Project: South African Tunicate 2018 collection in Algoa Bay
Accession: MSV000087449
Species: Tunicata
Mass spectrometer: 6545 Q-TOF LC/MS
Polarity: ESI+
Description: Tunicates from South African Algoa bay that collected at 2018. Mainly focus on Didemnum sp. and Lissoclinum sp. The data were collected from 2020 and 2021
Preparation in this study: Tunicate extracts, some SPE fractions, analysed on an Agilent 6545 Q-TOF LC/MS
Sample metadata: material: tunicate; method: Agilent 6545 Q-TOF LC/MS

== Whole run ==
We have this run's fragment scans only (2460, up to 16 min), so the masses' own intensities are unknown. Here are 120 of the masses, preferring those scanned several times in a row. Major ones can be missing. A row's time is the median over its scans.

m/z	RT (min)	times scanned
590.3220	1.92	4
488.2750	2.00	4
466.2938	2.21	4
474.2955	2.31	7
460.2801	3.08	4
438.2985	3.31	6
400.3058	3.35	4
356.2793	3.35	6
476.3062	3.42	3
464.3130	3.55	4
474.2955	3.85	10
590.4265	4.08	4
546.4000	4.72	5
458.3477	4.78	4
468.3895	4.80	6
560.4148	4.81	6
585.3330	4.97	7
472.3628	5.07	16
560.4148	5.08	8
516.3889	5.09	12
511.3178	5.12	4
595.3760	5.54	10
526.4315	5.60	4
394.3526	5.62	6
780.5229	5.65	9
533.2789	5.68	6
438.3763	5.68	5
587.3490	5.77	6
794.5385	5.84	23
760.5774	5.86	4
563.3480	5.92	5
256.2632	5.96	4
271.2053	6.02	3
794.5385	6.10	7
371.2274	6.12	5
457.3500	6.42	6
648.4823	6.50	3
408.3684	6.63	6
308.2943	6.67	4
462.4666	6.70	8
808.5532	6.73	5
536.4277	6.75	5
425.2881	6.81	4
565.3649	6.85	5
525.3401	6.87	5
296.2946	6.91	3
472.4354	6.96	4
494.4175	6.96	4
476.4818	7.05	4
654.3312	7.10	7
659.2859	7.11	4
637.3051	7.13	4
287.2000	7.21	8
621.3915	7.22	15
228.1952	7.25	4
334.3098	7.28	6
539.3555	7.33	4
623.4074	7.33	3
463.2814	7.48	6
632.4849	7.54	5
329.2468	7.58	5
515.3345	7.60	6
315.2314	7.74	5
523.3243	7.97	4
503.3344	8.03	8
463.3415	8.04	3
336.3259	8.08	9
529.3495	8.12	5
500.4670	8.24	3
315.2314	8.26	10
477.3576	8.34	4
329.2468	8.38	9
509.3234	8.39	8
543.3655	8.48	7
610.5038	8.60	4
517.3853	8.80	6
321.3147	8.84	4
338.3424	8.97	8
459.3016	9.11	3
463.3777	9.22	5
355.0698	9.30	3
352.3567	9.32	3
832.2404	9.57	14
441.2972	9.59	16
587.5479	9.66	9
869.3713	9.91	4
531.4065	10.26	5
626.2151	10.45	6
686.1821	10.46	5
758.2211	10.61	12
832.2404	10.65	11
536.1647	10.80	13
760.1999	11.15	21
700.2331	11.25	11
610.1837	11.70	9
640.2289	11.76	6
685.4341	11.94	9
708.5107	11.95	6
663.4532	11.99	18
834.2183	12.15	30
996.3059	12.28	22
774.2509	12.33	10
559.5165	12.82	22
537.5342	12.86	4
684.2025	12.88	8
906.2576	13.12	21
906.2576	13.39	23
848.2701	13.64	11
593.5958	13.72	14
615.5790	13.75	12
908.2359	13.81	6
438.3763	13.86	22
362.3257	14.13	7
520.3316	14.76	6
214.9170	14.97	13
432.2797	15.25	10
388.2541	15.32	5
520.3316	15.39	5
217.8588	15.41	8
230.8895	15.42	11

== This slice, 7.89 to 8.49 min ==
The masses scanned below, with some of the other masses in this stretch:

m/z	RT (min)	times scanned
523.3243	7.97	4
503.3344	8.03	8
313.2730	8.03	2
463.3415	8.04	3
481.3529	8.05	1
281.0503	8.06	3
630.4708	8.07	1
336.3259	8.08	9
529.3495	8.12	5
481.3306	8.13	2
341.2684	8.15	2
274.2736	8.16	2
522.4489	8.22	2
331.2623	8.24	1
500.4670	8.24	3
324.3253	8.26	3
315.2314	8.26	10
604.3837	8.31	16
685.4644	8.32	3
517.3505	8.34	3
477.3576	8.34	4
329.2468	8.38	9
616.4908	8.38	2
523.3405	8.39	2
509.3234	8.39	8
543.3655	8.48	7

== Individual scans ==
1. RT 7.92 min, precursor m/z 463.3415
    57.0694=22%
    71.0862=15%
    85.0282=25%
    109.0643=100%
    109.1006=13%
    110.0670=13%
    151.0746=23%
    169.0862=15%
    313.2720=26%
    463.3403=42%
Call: Tentative composition C28H47O5+. A better scan would help confirm this. (p = 0.74).
Peaks:
  463.3403 = C28H47O5+ (precursor)
  313.2720 = C19H37O3+
  169.0862 = C9H13O3+
  151.0746 = C9H11O2+
  109.1006 = C8H13+
  109.0643 = C7H9O+
  85.0282 = C4H5O2+
  71.0862 = C5H11+
  57.0694 = C4H9+

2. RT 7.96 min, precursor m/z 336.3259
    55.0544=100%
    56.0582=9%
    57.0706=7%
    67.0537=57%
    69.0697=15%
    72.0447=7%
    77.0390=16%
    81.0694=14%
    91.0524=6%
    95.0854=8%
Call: Composition C22H42NO+; not identified further. (p = 0.94).
Peaks:
  95.0854 = C7H11+
  81.0694 = C6H9+
  77.0390 = C6H5+
  72.0447 = C3H6NO+
  69.0697 = C5H9+
  67.0537 = C5H7+
  57.0706 = C4H9+
  55.0544 = C4H7+

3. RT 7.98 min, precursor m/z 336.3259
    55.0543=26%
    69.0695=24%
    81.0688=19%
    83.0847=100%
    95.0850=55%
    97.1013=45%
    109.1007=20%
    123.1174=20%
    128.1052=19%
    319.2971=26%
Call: Tentative composition C22H42NO+. (p = 0.84).
Peaks:
  123.1174 = C9H15+
  109.1007 = C8H13+
  97.1013 = C7H13+
  95.0850 = C7H11+
  83.0847 = C6H11+
  69.0695 = C5H9+
  55.0543 = C4H7+

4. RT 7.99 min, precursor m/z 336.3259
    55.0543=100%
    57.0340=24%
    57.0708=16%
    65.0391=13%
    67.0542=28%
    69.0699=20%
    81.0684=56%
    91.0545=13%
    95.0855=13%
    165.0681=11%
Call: Composition C22H42NO+; not identified further. (p = 1.00).
Peaks:
  95.0855 = C7H11+
  91.0545 = C7H7+
  69.0699 = C5H9+
  67.0542 = C5H7+
  65.0391 = C5H5+
  57.0708 = C4H9+
  57.0340 = C3H5O+
  55.0543 = C4H7+

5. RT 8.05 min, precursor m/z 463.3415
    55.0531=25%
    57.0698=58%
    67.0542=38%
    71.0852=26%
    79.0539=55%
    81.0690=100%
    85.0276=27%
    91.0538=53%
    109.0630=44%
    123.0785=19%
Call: Tentative composition C28H47O5+. (p = 0.65).
Peaks:
  91.0538 = C7H7+
  85.0276 = C4H5O2+
  81.0690 = C6H9+
  79.0539 = C6H7+
  71.0852 = C5H11+
  67.0542 = C5H7+
  57.0698 = C4H9+

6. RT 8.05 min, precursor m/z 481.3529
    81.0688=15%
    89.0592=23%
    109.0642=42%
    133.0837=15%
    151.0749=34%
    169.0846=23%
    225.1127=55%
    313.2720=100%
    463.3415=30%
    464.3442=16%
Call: Tentative composition C28H49O6+. This spectrum alone may not be enough to confirm it. (p = 0.57).
Peaks:
  463.3415 = C28H47O5+
  313.2720 = C19H37O3+
  225.1127 = C12H17O4+
  151.0749 = C9H11O2+
  109.0642 = C7H9O+
  81.0688 = C6H9+

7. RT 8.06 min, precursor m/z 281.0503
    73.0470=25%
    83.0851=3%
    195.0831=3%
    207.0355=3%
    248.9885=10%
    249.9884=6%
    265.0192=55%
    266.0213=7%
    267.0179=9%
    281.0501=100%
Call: No confident formula. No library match.

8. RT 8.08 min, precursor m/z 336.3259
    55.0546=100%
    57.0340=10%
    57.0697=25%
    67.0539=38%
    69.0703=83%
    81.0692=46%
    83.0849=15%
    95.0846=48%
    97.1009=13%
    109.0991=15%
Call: Composition C22H42NO+; not identified further. (p = 1.00).
Peaks:
  97.1009 = C7H13+
  95.0846 = C7H11+
  83.0849 = C6H11+
  81.0692 = C6H9+
  69.0703 = C5H9+
  67.0539 = C5H7+
  57.0697 = C4H9+
  57.0340 = C3H5O+
  55.0546 = C4H7+

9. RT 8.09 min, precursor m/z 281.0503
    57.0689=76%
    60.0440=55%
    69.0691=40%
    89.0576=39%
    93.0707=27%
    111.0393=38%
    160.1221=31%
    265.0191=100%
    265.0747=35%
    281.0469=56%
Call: By mass alone: 93.0707 C7H9+, 69.0691 C5H9+, 60.0440 C2H6NO+. No confident formula. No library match.

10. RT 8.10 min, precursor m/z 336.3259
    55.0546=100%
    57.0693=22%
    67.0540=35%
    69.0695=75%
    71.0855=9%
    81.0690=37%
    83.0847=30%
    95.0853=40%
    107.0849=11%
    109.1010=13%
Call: Composition C22H42NO+; not identified further. (p = 1.00).
Peaks:
  109.1010 = C8H13+
  107.0849 = C8H11+
  95.0853 = C7H11+
  83.0847 = C6H11+
  81.0690 = C6H9+
  71.0855 = C5H11+
  69.0695 = C5H9+
  67.0540 = C5H7+
  57.0693 = C4H9+
  55.0546 = C4H7+

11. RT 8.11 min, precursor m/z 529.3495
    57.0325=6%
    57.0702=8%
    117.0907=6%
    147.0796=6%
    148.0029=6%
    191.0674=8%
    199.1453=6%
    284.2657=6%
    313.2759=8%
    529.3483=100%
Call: Tentative composition C30H50NaO6+.

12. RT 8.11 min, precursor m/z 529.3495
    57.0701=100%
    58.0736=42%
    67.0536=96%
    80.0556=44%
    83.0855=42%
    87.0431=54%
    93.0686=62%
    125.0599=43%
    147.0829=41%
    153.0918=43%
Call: Tentative composition C30H50NaO6+. (p = 0.58).
Peaks:
  153.0918 = C9H13O2+
  125.0599 = C7H9O2+
  87.0431 = C4H7O2+
  83.0855 = C6H11+
  67.0536 = C5H7+
  57.0701 = C4H9+

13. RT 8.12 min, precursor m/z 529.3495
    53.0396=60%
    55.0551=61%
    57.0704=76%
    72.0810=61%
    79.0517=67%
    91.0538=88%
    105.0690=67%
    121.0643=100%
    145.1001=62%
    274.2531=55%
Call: Tentative composition C30H50NaO6+.

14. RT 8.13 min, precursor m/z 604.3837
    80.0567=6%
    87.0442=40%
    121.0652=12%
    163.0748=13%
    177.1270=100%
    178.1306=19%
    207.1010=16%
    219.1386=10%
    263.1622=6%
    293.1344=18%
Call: C34H54NO8+; most likely C34H50O8 as [M+NH4]+. No structure assigned. (p = 0.92). Likely class: Benzene and substituted derivatives.
Peaks:
  219.1386 = C14H19O2+
  207.1010 = C12H15O3+
  177.1270 = C12H17O+
  163.0748 = C10H11O2+
  121.0652 = C8H9O+
  87.0442 = C4H7O2+

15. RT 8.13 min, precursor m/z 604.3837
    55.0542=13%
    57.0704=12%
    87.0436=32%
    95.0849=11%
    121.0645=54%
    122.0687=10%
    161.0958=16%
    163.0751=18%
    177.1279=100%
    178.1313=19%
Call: [M+NH4]+ of C34H50O8; best candidate, uncertain: Cc1cc(CCC(=O)OCCOCCOCCOC(=O)CCc2cc(C)c(O)c(C(C)(C)C)c2)cc(C(C)(C)C)c1O. (p = 0.68). Likely class: Benzene and substituted derivatives.
Peaks:
  177.1279 = C12H17O+
  163.0751 = C10H11O2+
  161.0958 = C11H13O+
  121.0645 = C8H9O+
  95.0849 = C7H11+
  87.0436 = C4H7O2+
  57.0704 = C4H9+
  55.0542 = C4H7+
Chance of each structure for C34H50O8 [M+NH4]+:
  68% Cc1cc(CCC(=O)OCCOCCOCCOC(=O)CCc2cc(C)c(O)c(C(C)(C)C)c2)cc(C(C)(C)C)c1O
  3% Cc1cc(CCC(=O)OCCOCCOCCOC(=O)CCc2cc(C)c(O)c(C(C)(C)C)c2)cc(CC(C)C)c1O
  29% something else

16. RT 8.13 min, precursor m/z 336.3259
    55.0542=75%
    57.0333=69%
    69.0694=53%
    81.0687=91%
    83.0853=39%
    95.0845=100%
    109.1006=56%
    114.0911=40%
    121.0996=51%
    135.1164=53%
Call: Tentative composition C22H42NO+. A better scan would help confirm this.

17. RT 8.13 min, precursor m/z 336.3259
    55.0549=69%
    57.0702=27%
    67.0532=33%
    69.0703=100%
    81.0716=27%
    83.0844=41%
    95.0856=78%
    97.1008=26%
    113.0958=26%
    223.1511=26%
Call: Tentative composition C22H42NO+. A better scan would help confirm this. (p = 0.85).
Peaks:
  113.0958 = C7H13O+
  97.1008 = C7H13+
  95.0856 = C7H11+
  69.0703 = C5H9+
  67.0532 = C5H7+
  57.0702 = C4H9+
  55.0549 = C4H7+

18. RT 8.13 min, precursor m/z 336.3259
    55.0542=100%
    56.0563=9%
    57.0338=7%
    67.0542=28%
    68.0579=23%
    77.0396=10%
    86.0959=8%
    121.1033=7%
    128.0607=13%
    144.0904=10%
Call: Tentative composition C22H42NO+. (p = 0.87).
Peaks:
  86.0959 = C5H12N+
  67.0542 = C5H7+
  57.0338 = C3H5O+
  55.0542 = C4H7+

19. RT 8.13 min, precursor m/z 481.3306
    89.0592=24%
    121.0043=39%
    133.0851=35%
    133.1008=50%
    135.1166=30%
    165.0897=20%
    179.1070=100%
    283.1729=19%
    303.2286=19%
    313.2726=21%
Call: By mass alone: 135.1166 C10H15+, 133.1008 C10H13+, 89.0592 C4H9O2+. No confident formula. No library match.

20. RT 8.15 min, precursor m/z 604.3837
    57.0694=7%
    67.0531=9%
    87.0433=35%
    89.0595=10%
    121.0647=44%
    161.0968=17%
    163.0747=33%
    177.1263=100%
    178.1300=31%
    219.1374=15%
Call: [M+NH4]+ of C34H50O8; best candidate, uncertain: Cc1cc(CCC(=O)OCCOCCOCCOC(=O)CCc2cc(C)c(O)c(C(C)(C)C)c2)cc(C(C)(C)C)c1O. (p = 0.69). Likely class: Benzene and substituted derivatives.
Peaks:
  219.1374 = C14H19O2+
  177.1263 = C12H17O+
  163.0747 = C10H11O2+
  161.0968 = C11H13O+
  121.0647 = C8H9O+
  87.0433 = C4H7O2+
  57.0694 = C4H9+
Chance of each structure for C34H50O8 [M+NH4]+:
  69% Cc1cc(CCC(=O)OCCOCCOCCOC(=O)CCc2cc(C)c(O)c(C(C)(C)C)c2)cc(C(C)(C)C)c1O
  3% Cc1cc(CCC(=O)OCCOCCOCCOC(=O)CCc2cc(C)c(O)c(C(C)(C)C)c2)cc(CC(C)C)c1O
  28% something else

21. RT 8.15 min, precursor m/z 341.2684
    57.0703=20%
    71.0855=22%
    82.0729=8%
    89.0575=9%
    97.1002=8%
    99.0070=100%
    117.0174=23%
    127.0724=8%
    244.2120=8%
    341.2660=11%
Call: C20H37O4+; most likely C20H36O4 as [M+H]+. No structure assigned. (p = 0.83). Likely class: Fatty Acyls.
Peaks:
  341.2660 = C20H37O4+ (precursor)
  117.0174 = C4H5O4+
  99.0070 = C4H3O3+
  97.1002 = C7H13+
  71.0855 = C5H11+
  57.0703 = C4H9+
Chance of each structure for C20H36O4 [M+H]+:
  14% 4-hexadecoxy-4-oxobut-2-enoic acid, CCCCCCCCCCCCCCCCOC(=O)C=CC(=O)O
  11% 2-Butenedioic acid (2Z)-, dioctyl ester, CCCCCCCCOC(=O)C=CC(=O)OCCCCCCCC
  10% Bis(2-ethylhexyl), CCCCC(CC)COC(=O)C=CC(=O)OCC(CC)CCCC
  3% bis(6-methylheptyl) (Z)-but-2-enedioate, CC(C)CCCCCOC(=O)C=CC(=O)OCCCCCC(C)C
  62% something else

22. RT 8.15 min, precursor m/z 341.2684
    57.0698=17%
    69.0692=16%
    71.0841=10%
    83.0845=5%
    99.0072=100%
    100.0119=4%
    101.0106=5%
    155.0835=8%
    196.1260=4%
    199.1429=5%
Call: C20H37O4+; most likely C20H36O4 as [M+H]+. No structure assigned. (p = 0.84). Likely class: Fatty Acyls.
Peaks:
  99.0072 = C4H3O3+
  83.0845 = C6H11+
  69.0692 = C5H9+
  57.0698 = C4H9+

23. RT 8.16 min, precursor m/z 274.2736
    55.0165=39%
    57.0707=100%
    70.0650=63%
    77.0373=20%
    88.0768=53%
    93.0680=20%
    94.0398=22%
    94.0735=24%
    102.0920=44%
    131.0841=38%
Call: C16H36NO2+; most likely C16H35NO2 as [M+H]+. No structure assigned.

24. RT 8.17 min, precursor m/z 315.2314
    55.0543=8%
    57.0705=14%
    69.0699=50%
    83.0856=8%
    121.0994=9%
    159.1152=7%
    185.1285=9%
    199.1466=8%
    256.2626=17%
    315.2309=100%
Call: Composition C21H31O2+; not identified further. (p = 0.94).
Peaks:
  315.2309 = C21H31O2+ (precursor)
  83.0856 = C6H11+
  69.0699 = C5H9+
  57.0705 = C4H9+
  55.0543 = C4H7+

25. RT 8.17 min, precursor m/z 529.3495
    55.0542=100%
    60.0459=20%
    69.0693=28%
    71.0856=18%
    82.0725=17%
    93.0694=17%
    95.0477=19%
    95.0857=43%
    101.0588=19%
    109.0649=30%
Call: Tentative composition C30H50NaO6+. (p = 0.58).
Peaks:
  109.0649 = C7H9O+
  101.0588 = C5H9O2+
  95.0857 = C7H11+
  93.0694 = C7H9+
  71.0856 = C5H11+
  69.0693 = C5H9+
  55.0542 = C4H7+

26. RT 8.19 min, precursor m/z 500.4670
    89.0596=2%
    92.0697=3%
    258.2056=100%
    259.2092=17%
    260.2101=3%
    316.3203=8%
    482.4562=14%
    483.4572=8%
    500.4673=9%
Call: C30H62NO4+; most likely C30H61NO4 as [M+H]+. No structure assigned. (p = 0.92).
Peaks:
  500.4673 = C30H62NO4+ (precursor)
  482.4562 = C30H60NO3+
  316.3203 = C19H42NO2+
  258.2056 = C14H28NO3+

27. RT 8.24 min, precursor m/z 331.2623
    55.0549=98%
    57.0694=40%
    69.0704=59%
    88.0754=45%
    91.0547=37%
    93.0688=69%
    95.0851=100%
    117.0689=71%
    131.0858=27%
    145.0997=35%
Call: By mass alone: 131.0858 C10H11+, 117.0689 C9H9+, 95.0851 C7H11+, 91.0547 C7H7+, 88.0754 C4H10NO+, 69.0704 C5H9+, 57.0694 C4H9+, 55.0549 C4H7+. No confident formula. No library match.

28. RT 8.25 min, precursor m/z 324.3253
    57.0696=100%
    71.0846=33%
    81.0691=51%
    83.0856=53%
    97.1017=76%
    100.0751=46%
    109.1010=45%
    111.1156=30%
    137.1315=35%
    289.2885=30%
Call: Composition C21H42NO+; not identified further. (p = 0.98).
Peaks:
  289.2885 = C21H37+
  137.1315 = C10H17+
  109.1010 = C8H13+
  100.0751 = C5H10NO+
  97.1017 = C7H13+
  83.0856 = C6H11+
  81.0691 = C6H9+
  71.0846 = C5H11+
  57.0696 = C4H9+

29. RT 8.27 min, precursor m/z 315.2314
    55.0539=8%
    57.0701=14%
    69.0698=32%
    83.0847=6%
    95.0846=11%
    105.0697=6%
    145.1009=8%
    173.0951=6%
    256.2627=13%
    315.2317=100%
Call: Composition C21H31O2+; not identified further. (p = 0.99).
Peaks:
  315.2317 = C21H31O2+ (precursor)
  173.0951 = C12H13O+
  145.1009 = C11H13+
  105.0697 = C8H9+
  95.0846 = C7H11+
  83.0847 = C6H11+
  69.0698 = C5H9+
  57.0701 = C4H9+
  55.0539 = C4H7+

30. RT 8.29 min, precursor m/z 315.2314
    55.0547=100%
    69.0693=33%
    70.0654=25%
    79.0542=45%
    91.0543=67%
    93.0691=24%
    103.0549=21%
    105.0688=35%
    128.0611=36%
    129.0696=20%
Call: By mass alone: 129.0696 C10H9+, 103.0549 C8H7+, 93.0691 C7H9+, 91.0543 C7H7+, 79.0542 C6H7+, 70.0654 C4H8N+, 69.0693 C5H9+, 55.0547 C4H7+. No confident formula. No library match.

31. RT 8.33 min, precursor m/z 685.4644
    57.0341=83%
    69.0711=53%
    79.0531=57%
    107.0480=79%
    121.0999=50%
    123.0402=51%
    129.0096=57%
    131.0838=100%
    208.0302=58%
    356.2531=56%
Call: By mass alone: 57.0341 C3H5O+. No confident formula. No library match.

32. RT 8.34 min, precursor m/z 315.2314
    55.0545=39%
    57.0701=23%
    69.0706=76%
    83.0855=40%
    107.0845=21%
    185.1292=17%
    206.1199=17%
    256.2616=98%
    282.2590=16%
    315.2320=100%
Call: Tentative composition C21H31O2+. (p = 0.84).
Peaks:
  315.2320 = C21H31O2+ (precursor)
  107.0845 = C8H11+
  83.0855 = C6H11+
  69.0706 = C5H9+
  57.0701 = C4H9+
  55.0545 = C4H7+

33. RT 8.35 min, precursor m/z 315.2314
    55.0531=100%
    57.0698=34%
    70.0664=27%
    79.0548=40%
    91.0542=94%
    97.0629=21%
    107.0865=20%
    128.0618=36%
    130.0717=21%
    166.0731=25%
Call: By mass alone: 91.0542 C7H7+, 79.0548 C6H7+, 57.0698 C4H9+. No confident formula. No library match.

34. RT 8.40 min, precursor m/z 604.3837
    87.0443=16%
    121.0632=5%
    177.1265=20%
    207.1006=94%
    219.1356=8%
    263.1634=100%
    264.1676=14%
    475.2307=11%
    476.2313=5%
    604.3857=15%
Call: [M+NH4]+ of C34H50O8, probably Cc1cc(CCC(=O)OCCOCCOCCOC(=O)CCc2cc(C)c(O)c(C(C)(C)C)c2)cc(C(C)(C)C)c1O. (p = 0.72). Likely class: Benzene and substituted derivatives.
Peaks:
  604.3857 = C34H54NO8+ (precursor)
  475.2307 = C26H35O8+
  263.1634 = C16H23O3+ (piece *CCOC(=O)CCc1cc(C)c(O)c(C(C)(C)C)c1)
  207.1006 = C12H15O3+
  177.1265 = C12H17O+ (piece *Cc1cc(C)c(O)c(C(C)(C)C)c1)
  87.0443 = C4H7O2+
Chance of each structure for C34H50O8 [M+NH4]+:
  72% Cc1cc(CCC(=O)OCCOCCOCCOC(=O)CCc2cc(C)c(O)c(C(C)(C)C)c2)cc(C(C)(C)C)c1O
  5% Cc1cc(O)c(C(C)(C)C)cc1CCC(=O)OCCOCCOCCOC(=O)CCc1cc(C(C)(C)C)c(O)cc1C
  23% something else

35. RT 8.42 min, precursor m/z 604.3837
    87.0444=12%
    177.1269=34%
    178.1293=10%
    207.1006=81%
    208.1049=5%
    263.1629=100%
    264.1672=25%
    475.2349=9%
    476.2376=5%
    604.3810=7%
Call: [M+NH4]+ of C34H50O8, probably Cc1cc(CCC(=O)OCCOCCOCCOC(=O)CCc2cc(C)c(O)c(C(C)(C)C)c2)cc(C(C)(C)C)c1O. (p = 0.72). Likely class: Benzene and substituted derivatives.
Peaks:
  604.3810 = C34H54NO8+ (precursor)
  475.2349 = C26H35O8+
  263.1629 = C16H23O3+ (piece *CCOC(=O)CCc1cc(C)c(O)c(C(C)(C)C)c1)
  207.1006 = C12H15O3+
  177.1269 = C12H17O+ (piece *Cc1cc(C)c(O)c(C(C)(C)C)c1)
  87.0444 = C4H7O2+
Chance of each structure for C34H50O8 [M+NH4]+:
  72% Cc1cc(CCC(=O)OCCOCCOCCOC(=O)CCc2cc(C)c(O)c(C(C)(C)C)c2)cc(C(C)(C)C)c1O
  5% Cc1cc(O)c(C(C)(C)C)cc1CCC(=O)OCCOCCOCCOC(=O)CCc1cc(C(C)(C)C)c(O)cc1C
  23% something else

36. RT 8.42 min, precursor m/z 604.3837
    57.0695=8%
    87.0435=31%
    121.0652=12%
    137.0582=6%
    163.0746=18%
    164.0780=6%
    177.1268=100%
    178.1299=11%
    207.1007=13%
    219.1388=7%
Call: [M+NH4]+ of C34H50O8, probably Cc1cc(CCC(=O)OCCOCCOCCOC(=O)CCc2cc(C)c(O)c(C(C)(C)C)c2)cc(C(C)(C)C)c1O. (p = 0.80). Likely class: Benzene and substituted derivatives.
Peaks:
  219.1388 = C14H19O2+ (piece *C(=O)CCc1cc(C)c(O)c(C(C)(C)C)c1)
  207.1007 = C12H15O3+
  177.1268 = C12H17O+ (piece *Cc1cc(C)c(O)c(C(C)(C)C)c1)
  163.0746 = C10H11O2+
  121.0652 = C8H9O+
  87.0435 = C4H7O2+
  57.0695 = C4H9+ (piece *C(C)(C)C)
Chance of each structure for C34H50O8 [M+NH4]+:
  80% Cc1cc(CCC(=O)OCCOCCOCCOC(=O)CCc2cc(C)c(O)c(C(C)(C)C)c2)cc(C(C)(C)C)c1O
  20% something else

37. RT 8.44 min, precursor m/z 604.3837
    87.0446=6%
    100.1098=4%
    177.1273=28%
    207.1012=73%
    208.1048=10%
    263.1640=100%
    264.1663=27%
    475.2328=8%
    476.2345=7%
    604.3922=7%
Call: [M+NH4]+ of C34H50O8, probably Cc1cc(CCC(=O)OCCOCCOCCOC(=O)CCc2cc(C)c(O)c(C(C)(C)C)c2)cc(C(C)(C)C)c1O. (p = 0.72). Likely class: Benzene and substituted derivatives.
Peaks:
  475.2328 = C26H35O8+
  263.1640 = C16H23O3+ (piece *CCOC(=O)CCc1cc(C)c(O)c(C(C)(C)C)c1)
  207.1012 = C12H15O3+
  177.1273 = C12H17O+ (piece *Cc1cc(C)c(O)c(C(C)(C)C)c1)
  87.0446 = C4H7O2+
Chance of each structure for C34H50O8 [M+NH4]+:
  72% Cc1cc(CCC(=O)OCCOCCOCCOC(=O)CCc2cc(C)c(O)c(C(C)(C)C)c2)cc(C(C)(C)C)c1O
  5% Cc1cc(O)c(C(C)(C)C)cc1CCC(=O)OCCOCCOCCOC(=O)CCc1cc(C(C)(C)C)c(O)cc1C
  23% something else

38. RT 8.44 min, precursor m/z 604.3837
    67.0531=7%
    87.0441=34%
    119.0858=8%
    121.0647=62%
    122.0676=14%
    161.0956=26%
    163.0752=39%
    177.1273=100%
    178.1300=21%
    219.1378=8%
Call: [M+NH4]+ of C34H50O8; best candidate, uncertain: Cc1cc(CCC(=O)OCCOCCOCCOC(=O)CCc2cc(C)c(O)c(C(C)(C)C)c2)cc(C(C)(C)C)c1O. (p = 0.70). Likely class: Benzene and substituted derivatives.
Peaks:
  219.1378 = C14H19O2+
  177.1273 = C12H17O+
  163.0752 = C10H11O2+
  161.0956 = C11H13O+
  121.0647 = C8H9O+
  119.0858 = C9H11+
  87.0441 = C4H7O2+
Chance of each structure for C34H50O8 [M+NH4]+:
  70% Cc1cc(CCC(=O)OCCOCCOCCOC(=O)CCc2cc(C)c(O)c(C(C)(C)C)c2)cc(C(C)(C)C)c1O
  3% Cc1cc(CCC(=O)OCCOCCOCCOC(=O)CCc2cc(C)c(O)c(C(C)(C)C)c2)cc(CC(C)C)c1O
  27% something else

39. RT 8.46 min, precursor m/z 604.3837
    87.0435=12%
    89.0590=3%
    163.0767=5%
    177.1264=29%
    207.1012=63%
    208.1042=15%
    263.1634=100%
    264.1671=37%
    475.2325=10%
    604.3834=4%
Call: [M+NH4]+ of C34H50O8, probably Cc1cc(CCC(=O)OCCOCCOCCOC(=O)CCc2cc(C)c(O)c(C(C)(C)C)c2)cc(C(C)(C)C)c1O. (p = 0.72). Likely class: Benzene and substituted derivatives.
Peaks:
  604.3834 = C34H54NO8+ (precursor)
  475.2325 = C26H35O8+
  263.1634 = C16H23O3+ (piece *CCOC(=O)CCc1cc(C)c(O)c(C(C)(C)C)c1)
  207.1012 = C12H15O3+
  177.1264 = C12H17O+ (piece *Cc1cc(C)c(O)c(C(C)(C)C)c1)
  87.0435 = C4H7O2+
Chance of each structure for C34H50O8 [M+NH4]+:
  72% Cc1cc(CCC(=O)OCCOCCOCCOC(=O)CCc2cc(C)c(O)c(C(C)(C)C)c2)cc(C(C)(C)C)c1O
  5% Cc1cc(O)c(C(C)(C)C)cc1CCC(=O)OCCOCCOCCOC(=O)CCc1cc(C(C)(C)C)c(O)cc1C
  23% something else

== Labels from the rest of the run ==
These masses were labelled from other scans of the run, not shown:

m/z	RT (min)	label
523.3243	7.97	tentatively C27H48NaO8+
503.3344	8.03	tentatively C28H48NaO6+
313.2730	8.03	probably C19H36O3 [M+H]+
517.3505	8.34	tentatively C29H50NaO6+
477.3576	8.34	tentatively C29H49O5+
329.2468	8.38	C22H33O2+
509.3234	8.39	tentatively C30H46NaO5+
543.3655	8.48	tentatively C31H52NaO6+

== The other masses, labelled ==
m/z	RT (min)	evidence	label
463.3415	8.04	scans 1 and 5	tentatively C28H47O5+
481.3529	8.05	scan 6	tentatively C28H49O6+
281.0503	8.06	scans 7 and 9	no label
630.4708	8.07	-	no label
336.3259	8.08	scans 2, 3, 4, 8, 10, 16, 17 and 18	C22H42NO+
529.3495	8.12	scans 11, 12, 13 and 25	tentatively C30H50NaO6+
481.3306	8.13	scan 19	no label
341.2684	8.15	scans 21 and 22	probably C20H36O4 [M+H]+
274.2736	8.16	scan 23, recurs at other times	probably C16H35NO2 [M+H]+ (perhaps background, or a peak's tail)
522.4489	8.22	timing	probably [M+Na]+ of the molecule that gives 500.4670 (C30H61NO4)
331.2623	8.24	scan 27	no label
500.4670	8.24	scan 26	probably C30H61NO4 [M+H]+
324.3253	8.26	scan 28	C21H42NO+
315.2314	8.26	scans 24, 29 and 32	C21H31O2+
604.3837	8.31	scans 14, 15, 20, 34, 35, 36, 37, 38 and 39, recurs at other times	likely Cc1cc(CCC(=O)OCCOCCOCCOC(=O)CCc2cc(C)c(O)c(C(C)(C)C)c2)cc(C(C)(C)C)c1O, C34H50O8 [M+NH4]+, usually a lab contaminant (perhaps background, or a peak's tail)
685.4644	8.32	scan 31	no label
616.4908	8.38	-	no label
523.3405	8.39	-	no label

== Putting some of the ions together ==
- At 8.24 min, 2 masses probably come from one molecule, C30H61NO4: 500.4670 [M+H]+ and 522.4489 [M+Na]+.